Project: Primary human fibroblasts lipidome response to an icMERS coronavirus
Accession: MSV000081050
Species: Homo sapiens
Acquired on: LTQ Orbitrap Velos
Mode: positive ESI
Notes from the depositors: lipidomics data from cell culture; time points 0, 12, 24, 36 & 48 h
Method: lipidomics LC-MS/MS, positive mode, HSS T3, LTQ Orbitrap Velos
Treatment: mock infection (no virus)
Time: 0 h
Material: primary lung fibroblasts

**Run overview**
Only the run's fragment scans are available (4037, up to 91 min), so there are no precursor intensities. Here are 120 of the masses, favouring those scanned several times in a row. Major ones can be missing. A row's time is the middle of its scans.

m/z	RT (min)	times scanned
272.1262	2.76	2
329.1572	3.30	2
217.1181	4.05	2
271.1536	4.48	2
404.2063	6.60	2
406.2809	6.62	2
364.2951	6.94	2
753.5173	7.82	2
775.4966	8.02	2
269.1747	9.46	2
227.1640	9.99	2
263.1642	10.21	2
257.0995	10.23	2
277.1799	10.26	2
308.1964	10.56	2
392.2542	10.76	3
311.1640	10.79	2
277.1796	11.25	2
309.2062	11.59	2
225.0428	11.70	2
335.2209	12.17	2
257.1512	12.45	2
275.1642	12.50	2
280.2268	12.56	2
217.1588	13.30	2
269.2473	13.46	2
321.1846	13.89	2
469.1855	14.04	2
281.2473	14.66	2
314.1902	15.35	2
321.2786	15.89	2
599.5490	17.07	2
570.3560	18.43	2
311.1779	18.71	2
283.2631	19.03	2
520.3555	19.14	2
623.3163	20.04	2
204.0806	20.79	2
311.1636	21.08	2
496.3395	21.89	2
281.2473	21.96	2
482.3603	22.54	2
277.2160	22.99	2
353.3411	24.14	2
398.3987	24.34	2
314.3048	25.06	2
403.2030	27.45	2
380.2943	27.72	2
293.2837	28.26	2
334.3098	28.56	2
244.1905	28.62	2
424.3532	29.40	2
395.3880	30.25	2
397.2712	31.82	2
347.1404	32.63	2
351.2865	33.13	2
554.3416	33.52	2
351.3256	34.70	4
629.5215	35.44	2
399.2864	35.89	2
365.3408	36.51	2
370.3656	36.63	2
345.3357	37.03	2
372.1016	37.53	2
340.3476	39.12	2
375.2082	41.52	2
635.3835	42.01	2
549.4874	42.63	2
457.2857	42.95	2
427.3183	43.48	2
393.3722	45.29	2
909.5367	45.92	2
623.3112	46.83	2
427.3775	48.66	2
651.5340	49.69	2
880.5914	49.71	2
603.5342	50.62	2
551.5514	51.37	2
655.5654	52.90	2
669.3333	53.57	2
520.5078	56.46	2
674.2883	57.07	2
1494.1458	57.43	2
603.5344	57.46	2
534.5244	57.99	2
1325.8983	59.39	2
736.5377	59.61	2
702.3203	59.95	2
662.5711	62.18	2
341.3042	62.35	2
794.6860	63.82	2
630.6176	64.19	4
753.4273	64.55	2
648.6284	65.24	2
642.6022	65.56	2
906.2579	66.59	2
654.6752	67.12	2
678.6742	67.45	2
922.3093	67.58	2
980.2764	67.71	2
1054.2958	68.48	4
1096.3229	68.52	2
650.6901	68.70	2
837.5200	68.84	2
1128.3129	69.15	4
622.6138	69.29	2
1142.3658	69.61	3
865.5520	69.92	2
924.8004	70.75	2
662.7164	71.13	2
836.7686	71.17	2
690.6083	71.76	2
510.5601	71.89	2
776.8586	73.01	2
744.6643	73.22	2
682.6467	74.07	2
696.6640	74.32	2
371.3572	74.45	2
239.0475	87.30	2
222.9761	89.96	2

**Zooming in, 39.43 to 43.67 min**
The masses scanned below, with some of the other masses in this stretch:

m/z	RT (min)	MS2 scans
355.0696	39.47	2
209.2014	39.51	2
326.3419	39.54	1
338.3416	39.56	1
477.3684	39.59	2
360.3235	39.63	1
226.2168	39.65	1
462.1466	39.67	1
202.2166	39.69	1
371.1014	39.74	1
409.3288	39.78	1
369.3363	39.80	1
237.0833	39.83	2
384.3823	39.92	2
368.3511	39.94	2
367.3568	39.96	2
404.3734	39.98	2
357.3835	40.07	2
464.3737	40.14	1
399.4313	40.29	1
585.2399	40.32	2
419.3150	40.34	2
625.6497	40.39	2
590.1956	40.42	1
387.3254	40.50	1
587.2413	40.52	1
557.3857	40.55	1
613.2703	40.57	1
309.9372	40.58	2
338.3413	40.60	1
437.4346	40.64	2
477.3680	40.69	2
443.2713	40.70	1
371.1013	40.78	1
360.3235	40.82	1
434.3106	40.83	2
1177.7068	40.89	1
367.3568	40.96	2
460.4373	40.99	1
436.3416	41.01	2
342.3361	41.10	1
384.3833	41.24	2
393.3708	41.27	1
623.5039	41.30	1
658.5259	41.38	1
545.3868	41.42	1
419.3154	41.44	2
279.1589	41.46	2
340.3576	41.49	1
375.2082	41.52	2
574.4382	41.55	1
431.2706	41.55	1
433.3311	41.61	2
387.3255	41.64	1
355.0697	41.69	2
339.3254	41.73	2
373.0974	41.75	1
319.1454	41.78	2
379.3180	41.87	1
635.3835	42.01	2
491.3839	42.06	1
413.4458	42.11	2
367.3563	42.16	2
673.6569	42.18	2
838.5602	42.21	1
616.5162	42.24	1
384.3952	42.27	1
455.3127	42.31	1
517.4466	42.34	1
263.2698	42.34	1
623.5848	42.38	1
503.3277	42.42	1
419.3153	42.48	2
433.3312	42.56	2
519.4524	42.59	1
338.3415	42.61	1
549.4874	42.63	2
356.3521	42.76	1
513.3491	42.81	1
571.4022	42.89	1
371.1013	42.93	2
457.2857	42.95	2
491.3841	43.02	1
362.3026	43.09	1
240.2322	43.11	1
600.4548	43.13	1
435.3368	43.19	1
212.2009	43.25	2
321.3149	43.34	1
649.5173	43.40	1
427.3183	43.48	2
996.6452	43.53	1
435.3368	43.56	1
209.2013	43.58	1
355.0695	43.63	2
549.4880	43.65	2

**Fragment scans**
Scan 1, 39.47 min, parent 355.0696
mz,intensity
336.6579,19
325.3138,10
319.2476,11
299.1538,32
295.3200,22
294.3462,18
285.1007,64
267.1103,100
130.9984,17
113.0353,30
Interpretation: Likely siloxane background ion. This scan alone may not settle the call.

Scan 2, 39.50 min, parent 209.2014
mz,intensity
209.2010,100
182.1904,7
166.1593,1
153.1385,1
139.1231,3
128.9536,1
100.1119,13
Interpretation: Likely formula C13H24N2 ([M+H]+, ion C13H25N2+).
Peaks: 100.1119: C6H14N+ | 139.1231: C8H15N2+ loss of C5H10 | 153.1385: C9H17N2+ loss of C4H8 | 166.1593: C11H20N+ loss of C2H5N | 182.1904: C12H24N+ loss of HCN | 209.2010: C13H25N2+ (precursor)

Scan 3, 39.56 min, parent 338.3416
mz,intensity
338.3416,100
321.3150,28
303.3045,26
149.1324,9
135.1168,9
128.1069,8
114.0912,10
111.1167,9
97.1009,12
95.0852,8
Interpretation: [M+H]+ of FA 22:1 amide, C22H43NO; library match, given at the level the spectrum supports. The chain is known only by its carbons and double bonds. Belongs to fatty acid amide.
Peaks: 97.1009: C7H13+ | 111.1167: C8H15+ | 114.0912: C6H12NO+ | 128.1069: C7H14NO+ | 135.1168: C10H15+ | 149.1324: C11H17+ | 303.3045: C22H39+ loss of H2O + NH3 | 321.3150: C22H41O+ loss of NH3 | 338.3416: C22H44NO+ (precursor)

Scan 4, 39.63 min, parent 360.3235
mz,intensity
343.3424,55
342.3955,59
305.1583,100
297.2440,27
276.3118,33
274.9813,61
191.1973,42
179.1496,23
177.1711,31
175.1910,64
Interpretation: Elutes with scan 3, and the two masses fit one molecule, C22H43NO, as [M+H]+ there and [M+Na]+ here. So this ion is probably C22H43NNaO+.

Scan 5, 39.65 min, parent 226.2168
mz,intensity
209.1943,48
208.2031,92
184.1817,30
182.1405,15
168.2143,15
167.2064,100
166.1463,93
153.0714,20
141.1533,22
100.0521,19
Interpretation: Tentative composition C14H28NO+. Some main peaks are unassigned, so the spectrum may be mixed.

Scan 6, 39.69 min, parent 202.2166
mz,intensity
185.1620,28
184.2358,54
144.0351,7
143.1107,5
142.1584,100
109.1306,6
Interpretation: Likely formula C12H27NO ([M+H]+, ion C12H28NO+).
Peaks: 142.1584: C9H20N+ loss of C3H8O

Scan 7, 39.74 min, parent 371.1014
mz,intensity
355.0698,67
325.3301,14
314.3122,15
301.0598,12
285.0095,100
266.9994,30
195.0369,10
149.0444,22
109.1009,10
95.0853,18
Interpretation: Likely siloxane background ion.

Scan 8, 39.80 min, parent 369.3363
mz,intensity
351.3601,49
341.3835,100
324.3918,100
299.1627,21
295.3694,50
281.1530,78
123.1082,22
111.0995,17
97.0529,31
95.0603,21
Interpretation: Ion formula C23H45O3+; adduct and structure open. This scan alone may not settle the call. Some main peaks are unassigned, so the spectrum may be mixed.

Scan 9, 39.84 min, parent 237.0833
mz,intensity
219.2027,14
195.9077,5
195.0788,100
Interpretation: Likely inorganic or metal-containing ion. This scan alone may not settle the call.

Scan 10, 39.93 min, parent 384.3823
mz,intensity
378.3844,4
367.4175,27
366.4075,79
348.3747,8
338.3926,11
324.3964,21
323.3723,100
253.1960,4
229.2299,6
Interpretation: Tentative composition C24H50NO2+. This scan alone may not settle the call. Some main peaks are unassigned, so the spectrum may be mixed.

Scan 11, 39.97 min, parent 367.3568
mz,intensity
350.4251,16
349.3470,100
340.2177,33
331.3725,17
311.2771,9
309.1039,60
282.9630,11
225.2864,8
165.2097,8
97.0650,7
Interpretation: Likely the lipid FA 24:1 (C24H46O2, [M+H]+). Some main peaks are unassigned, so the spectrum may be mixed.

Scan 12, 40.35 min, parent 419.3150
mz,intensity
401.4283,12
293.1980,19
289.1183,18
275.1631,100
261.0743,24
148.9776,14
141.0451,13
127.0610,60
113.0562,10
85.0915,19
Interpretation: Tentative composition C26H43O4+. Some main peaks are unassigned, so the spectrum may be mixed.

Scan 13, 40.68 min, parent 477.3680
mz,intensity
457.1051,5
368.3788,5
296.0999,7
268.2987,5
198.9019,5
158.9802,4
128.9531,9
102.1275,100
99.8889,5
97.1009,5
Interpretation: Fragments with one fitting formula: 102.1275 C6H16N+. Ranked ion formulas (unconfirmed): C28H49N2O4+, score 0.38. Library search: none.

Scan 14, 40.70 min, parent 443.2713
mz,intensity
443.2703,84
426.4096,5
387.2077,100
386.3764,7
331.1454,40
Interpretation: Tentative composition C27H40O3P+. Likely class: Benzene and substituted derivatives.
Peaks: 331.1454: C19H24O3P+ | 387.2077: C23H32O3P+ loss of C4H8 | 443.2703: C27H40O3P+ (precursor)

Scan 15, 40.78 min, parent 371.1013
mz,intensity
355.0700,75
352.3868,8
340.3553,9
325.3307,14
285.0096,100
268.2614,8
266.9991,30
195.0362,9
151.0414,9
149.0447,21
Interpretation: Likely siloxane background ion.

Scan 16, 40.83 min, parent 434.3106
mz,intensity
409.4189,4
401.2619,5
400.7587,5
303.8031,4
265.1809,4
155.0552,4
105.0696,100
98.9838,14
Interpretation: Fragments with one fitting formula: 105.0696 C8H9+. Ranked ion formulas (unconfirmed): C22H44NO7+, score 0.23. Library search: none.

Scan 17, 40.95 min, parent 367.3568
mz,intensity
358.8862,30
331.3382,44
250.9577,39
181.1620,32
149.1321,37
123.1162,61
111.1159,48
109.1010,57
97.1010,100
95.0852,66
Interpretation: A weak lead: FA 24:1, C24H46O2, [M+H]+.
Peaks: 95.0852: C7H11+ | 97.1010: C7H13+ | 109.1010: C8H13+ | 111.1159: C8H15+ | 123.1162: C9H15+ | 149.1321: C11H17+

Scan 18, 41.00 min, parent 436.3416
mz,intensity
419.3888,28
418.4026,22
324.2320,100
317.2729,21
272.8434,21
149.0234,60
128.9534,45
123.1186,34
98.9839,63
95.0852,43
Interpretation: Tentative composition C26H46NO4+. This scan alone may not settle the call.

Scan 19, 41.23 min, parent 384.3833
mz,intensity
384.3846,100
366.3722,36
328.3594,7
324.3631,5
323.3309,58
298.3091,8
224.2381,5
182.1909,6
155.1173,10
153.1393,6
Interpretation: Tentative composition C24H50NO2+. This scan alone may not settle the call.
Peaks: 182.1909: C12H24N+ | 298.3091: C19H40NO+ loss of C5H10O | 323.3309: C22H43O+ loss of C2H7NO | 324.3631: C22H46N+ loss of C2H4O2 | 366.3722: C24H48NO+ loss of H2O | 384.3846: C24H50NO2+ (precursor)

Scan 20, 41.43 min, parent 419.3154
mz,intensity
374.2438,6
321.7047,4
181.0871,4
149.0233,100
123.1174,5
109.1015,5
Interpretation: Likely formula C26H42O4 ([M+H]+, ion C26H43O4+). Likely class: Benzene and substituted derivatives.
Peaks: 109.1015: C8H13+ | 123.1174: C9H15+ | 149.0233: C8H5O3+
Chance of each structure for C26H42O4 [M+H]+: Diisononyl phthalate, CC(C)CCCCCCOC(=O)c1ccccc1C(=O)OCCCCCCC(C)C, p=13% | Octyl decyl phthalate, CCCCCCCCCCOC(=O)c1ccccc1C(=O)OCCCCCCCC, p=7% | 2-O-(5-methylhexyl) 1-O-undecyl benzene-1,2-dicarboxylate, CCCCCCCCCCCOC(=O)c1ccccc1C(=O)OCCCCC(C)C, p=5% | 1-O-dodecyl 2-O-(4-methylpentyl) benzene-1,2-dicarboxylate, CCCCCCCCCCCCOC(=O)c1ccccc1C(=O)OCCCC(C)C, p=5% | 2-O-butan-2-yl 1-O-tetradecyl benzene-1,2-dicarboxylate, CCCCCCCCCCCCCCOC(=O)c1ccccc1C(=O)OC(C)CC, p=4% | other, p=66%

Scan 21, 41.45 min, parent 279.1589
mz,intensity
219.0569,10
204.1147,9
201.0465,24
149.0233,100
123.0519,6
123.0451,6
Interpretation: Likely formula C16H22O4 ([M+H]+, ion C16H23O4+). Likely class: Benzene and substituted derivatives. This scan alone may not settle the call.
Peaks: 149.0233: C8H5O3+
Chance of each structure for C16H22O4 [M+H]+: Diisobutyl phthalate, CC(C)COC(=O)c1ccccc1C(=O)OCC(C)C, p=27% | Octyl hydrogen phthalate, CCCCCCCCOC(=O)c1ccccc1C(=O)O, p=6% | Dibutyl phthalate, CCCCOC(=O)c1ccccc1C(=O)OCCCC, p=6% | 2-Methyl butyl propyl phthalate, CCCOC(=O)c1ccccc1C(=O)OCC(C)CC, p=3% | other, p=58%

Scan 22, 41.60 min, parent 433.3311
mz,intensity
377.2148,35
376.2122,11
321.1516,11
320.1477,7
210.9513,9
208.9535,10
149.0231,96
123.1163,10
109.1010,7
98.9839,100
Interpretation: Tentative composition C27H45O4+.

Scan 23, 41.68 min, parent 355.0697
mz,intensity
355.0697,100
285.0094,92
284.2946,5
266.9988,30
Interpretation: Likely siloxane background ion.

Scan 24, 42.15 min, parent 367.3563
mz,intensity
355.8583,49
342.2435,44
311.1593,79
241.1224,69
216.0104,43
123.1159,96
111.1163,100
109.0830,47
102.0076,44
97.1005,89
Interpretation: A weak lead: FA 24:1, C24H46O2, [M+H]+.

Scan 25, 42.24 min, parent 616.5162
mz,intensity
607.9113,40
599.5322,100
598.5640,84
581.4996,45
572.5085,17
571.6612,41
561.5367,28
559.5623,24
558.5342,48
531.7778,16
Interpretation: Likely inorganic or metal-containing ion.

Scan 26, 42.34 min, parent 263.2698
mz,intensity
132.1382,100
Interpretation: Ion formula C14H35N2O2+; adduct and structure open.
Peaks: 132.1382: C7H18NO+

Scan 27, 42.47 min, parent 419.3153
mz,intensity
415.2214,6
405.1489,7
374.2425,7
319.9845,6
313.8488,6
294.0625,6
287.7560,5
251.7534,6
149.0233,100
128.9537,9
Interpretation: Likely formula C26H42O4 ([M+H]+, ion C26H43O4+). Likely class: Benzene and substituted derivatives.
Peaks: 149.0233: C8H5O3+
Chance of each structure for C26H42O4 [M+H]+: Diisononyl phthalate, CC(C)CCCCCCOC(=O)c1ccccc1C(=O)OCCCCCCC(C)C, p=12% | Octyl decyl phthalate, CCCCCCCCCCOC(=O)c1ccccc1C(=O)OCCCCCCCC, p=6% | 2-O-(5-methylhexyl) 1-O-undecyl benzene-1,2-dicarboxylate, CCCCCCCCCCCOC(=O)c1ccccc1C(=O)OCCCCC(C)C, p=4% | Dinonyl phthalate, CCCCCCCCCOC(=O)c1ccccc1C(=O)OCCCCCCCCC, p=4% | 1-O-dodecyl 2-O-(4-methylpentyl) benzene-1,2-dicarboxylate, CCCCCCCCCCCCOC(=O)c1ccccc1C(=O)OCCCC(C)C, p=4% | other, p=70%

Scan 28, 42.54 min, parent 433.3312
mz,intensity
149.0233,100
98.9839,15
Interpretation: Tentative composition C27H45O4+.
Peaks: 149.0233: C8H5O3+
Chance of each structure for C27H44O4 [M+H]+: 2-O-decyl 1-O-nonyl benzene-1,2-dicarboxylate, CCCCCCCCCCOC(=O)c1ccccc1C(=O)OCCCCCCCCC, p=16% | other, p=84%

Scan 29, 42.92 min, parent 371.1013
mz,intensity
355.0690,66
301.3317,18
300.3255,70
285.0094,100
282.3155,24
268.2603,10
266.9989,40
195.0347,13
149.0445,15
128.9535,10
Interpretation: Likely siloxane background ion.

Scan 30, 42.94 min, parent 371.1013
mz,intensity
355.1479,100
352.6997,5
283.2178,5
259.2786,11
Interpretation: Likely siloxane background ion. This scan alone may not settle the call.

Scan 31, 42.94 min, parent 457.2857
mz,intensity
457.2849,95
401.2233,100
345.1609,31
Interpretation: Likely formula C28H41O3P ([M+H]+, ion C28H42O3P+).
Peaks: 345.1609: C20H26O3P+ | 401.2233: C24H34O3P+ loss of C4H8 | 457.2849: C28H42O3P+ (precursor)
Chance of each structure for C28H41O3P [M+H]+: CC(C)(C)c1cc(C(C)(C)C)c2op(O)oc3c(C(C)(C)C)cc(C(C)(C)C)cc3c2c1, p=27% | other, p=73%

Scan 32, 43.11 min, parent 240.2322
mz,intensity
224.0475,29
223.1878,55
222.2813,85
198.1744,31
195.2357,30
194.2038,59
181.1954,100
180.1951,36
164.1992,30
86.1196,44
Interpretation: Tentative composition C15H30NO+. Some main peaks are unassigned, so the spectrum may be mixed.

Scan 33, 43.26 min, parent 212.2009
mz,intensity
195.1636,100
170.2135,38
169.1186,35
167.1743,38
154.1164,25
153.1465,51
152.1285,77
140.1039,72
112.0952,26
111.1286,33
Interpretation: Tentative composition C13H26NO+. This scan alone may not settle the call. Some main peaks are unassigned, so the spectrum may be mixed.

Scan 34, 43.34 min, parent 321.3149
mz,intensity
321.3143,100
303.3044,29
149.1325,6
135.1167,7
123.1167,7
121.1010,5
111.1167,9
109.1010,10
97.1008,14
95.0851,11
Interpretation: Ion formula C22H41O+; adduct and structure open. Likely class: Fatty Acyls.
Peaks: 95.0851: C7H11+ | 97.1008: C7H13+ | 109.1010: C8H13+ | 111.1167: C8H15+ | 121.1010: C9H13+ | 123.1167: C9H15+ | 135.1167: C10H15+ | 149.1325: C11H17+ | 303.3044: C22H39+ loss of H2O | 321.3143: C22H41O+ (precursor)

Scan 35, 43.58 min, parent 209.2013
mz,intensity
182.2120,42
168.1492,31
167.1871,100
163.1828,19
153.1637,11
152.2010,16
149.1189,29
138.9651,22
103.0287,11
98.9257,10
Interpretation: Fragments with one fitting formula: 153.1637 C11H21+. No formula scored well. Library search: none.

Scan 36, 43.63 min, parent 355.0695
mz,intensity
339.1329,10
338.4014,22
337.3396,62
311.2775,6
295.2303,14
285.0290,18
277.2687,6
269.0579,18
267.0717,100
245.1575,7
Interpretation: Likely siloxane background ion. This scan alone may not settle the call.

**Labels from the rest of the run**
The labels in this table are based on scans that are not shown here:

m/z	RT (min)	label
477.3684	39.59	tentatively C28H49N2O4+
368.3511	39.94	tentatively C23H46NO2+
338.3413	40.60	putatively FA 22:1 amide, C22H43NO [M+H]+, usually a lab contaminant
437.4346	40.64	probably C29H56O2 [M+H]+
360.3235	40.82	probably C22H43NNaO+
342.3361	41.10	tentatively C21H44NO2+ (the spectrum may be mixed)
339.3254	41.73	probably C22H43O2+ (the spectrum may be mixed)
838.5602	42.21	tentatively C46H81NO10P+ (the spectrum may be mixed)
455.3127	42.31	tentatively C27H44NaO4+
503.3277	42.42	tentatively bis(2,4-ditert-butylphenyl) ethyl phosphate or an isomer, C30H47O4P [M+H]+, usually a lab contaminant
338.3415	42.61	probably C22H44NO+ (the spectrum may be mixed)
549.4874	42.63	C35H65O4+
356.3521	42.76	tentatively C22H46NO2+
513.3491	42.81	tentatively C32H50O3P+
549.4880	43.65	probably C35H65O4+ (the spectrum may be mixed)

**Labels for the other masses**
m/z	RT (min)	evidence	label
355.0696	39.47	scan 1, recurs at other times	probably a siloxane background ion (perhaps background, or a peak's tail)
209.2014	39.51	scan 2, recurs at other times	probably C13H24N2 [M+H]+ (perhaps background, or a peak's tail)
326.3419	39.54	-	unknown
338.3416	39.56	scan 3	putatively FA 22:1 amide, C22H43NO [M+H]+, usually a lab contaminant
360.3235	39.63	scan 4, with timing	probably [M+Na]+ of the molecule that gives 338.3416 (putatively FA 22:1 amide), usually a lab contaminant
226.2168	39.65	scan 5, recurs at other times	tentatively C14H28NO+ (the spectrum may be mixed) (perhaps background, or a peak's tail)
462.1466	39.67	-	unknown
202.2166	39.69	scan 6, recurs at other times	probably C12H27NO [M+H]+ (perhaps background, or a peak's tail)
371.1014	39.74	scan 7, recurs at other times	probably a siloxane background ion (perhaps background, or a peak's tail)
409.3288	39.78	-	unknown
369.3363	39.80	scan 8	probably C23H45O3+ (the spectrum may be mixed)
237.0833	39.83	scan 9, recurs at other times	probably an inorganic or metal-containing ion (perhaps background, or a peak's tail)
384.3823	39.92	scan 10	tentatively C24H50NO2+ (the spectrum may be mixed)
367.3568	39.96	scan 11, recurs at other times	likely FA 24:1, C24H46O2 [M+H]+ (the spectrum may be mixed) (perhaps background, or a peak's tail)
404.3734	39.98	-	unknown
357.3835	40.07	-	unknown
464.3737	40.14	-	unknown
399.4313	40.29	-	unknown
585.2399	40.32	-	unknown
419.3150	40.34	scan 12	tentatively C26H43O4+ (the spectrum may be mixed)
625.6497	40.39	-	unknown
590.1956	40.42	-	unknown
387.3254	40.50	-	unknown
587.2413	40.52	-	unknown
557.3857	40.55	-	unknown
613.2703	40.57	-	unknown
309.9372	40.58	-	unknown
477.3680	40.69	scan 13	unknown
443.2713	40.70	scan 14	tentatively C27H40O3P+
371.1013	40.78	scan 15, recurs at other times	probably a siloxane background ion (perhaps background, or a peak's tail)
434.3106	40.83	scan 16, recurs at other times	unknown (perhaps background, or a peak's tail)
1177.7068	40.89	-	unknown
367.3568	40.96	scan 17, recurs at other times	tentatively FA 24:1, C24H46O2 [M+H]+ (perhaps background, or a peak's tail)
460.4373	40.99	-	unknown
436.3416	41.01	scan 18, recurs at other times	tentatively C26H46NO4+ (perhaps background, or a peak's tail)
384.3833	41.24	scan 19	tentatively C24H50NO2+
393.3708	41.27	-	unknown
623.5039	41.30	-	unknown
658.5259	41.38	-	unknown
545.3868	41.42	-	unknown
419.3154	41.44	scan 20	probably C26H42O4 [M+H]+
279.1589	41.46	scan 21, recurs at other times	probably C16H22O4 [M+H]+ (perhaps background, or a peak's tail)
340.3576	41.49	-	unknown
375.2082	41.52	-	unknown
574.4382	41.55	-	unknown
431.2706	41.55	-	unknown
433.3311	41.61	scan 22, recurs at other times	tentatively C27H45O4+ (perhaps background, or a peak's tail)
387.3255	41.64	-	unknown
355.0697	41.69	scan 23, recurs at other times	probably a siloxane background ion (perhaps background, or a peak's tail)
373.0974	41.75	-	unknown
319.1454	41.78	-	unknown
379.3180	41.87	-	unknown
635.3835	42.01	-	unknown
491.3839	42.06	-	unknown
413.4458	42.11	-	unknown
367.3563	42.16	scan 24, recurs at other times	tentatively FA 24:1, C24H46O2 [M+H]+ (perhaps background, or a peak's tail)
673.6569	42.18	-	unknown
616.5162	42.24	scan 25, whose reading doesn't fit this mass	unknown
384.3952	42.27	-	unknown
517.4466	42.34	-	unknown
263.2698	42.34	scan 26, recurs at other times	C14H35N2O2+ (perhaps background, or a peak's tail)
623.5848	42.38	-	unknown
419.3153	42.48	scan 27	probably C26H42O4 [M+H]+
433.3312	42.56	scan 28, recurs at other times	tentatively C27H45O4+ (perhaps background, or a peak's tail)
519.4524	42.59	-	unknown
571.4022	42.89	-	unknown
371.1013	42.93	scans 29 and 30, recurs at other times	probably a siloxane background ion (perhaps background, or a peak's tail)
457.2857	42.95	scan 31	probably C28H41O3P [M+H]+
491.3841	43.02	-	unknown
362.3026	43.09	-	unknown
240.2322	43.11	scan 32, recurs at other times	tentatively C15H30NO+ (the spectrum may be mixed) (perhaps background, or a peak's tail)
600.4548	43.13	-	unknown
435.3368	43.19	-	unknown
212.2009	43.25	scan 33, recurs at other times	tentatively C13H26NO+ (the spectrum may be mixed) (perhaps background, or a peak's tail)
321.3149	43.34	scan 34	C22H41O+
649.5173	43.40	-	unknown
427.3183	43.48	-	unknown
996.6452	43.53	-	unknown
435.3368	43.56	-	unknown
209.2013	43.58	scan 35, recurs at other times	unknown (perhaps background, or a peak's tail)
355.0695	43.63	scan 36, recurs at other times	probably a siloxane background ion (perhaps background, or a peak's tail)

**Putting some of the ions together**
- At 39.56 min, 2 masses probably come from one molecule, putatively FA 22:1 amide (C22H43NO), usually a lab contaminant: 338.3416 [M+H]+ and 360.3235 [M+Na]+.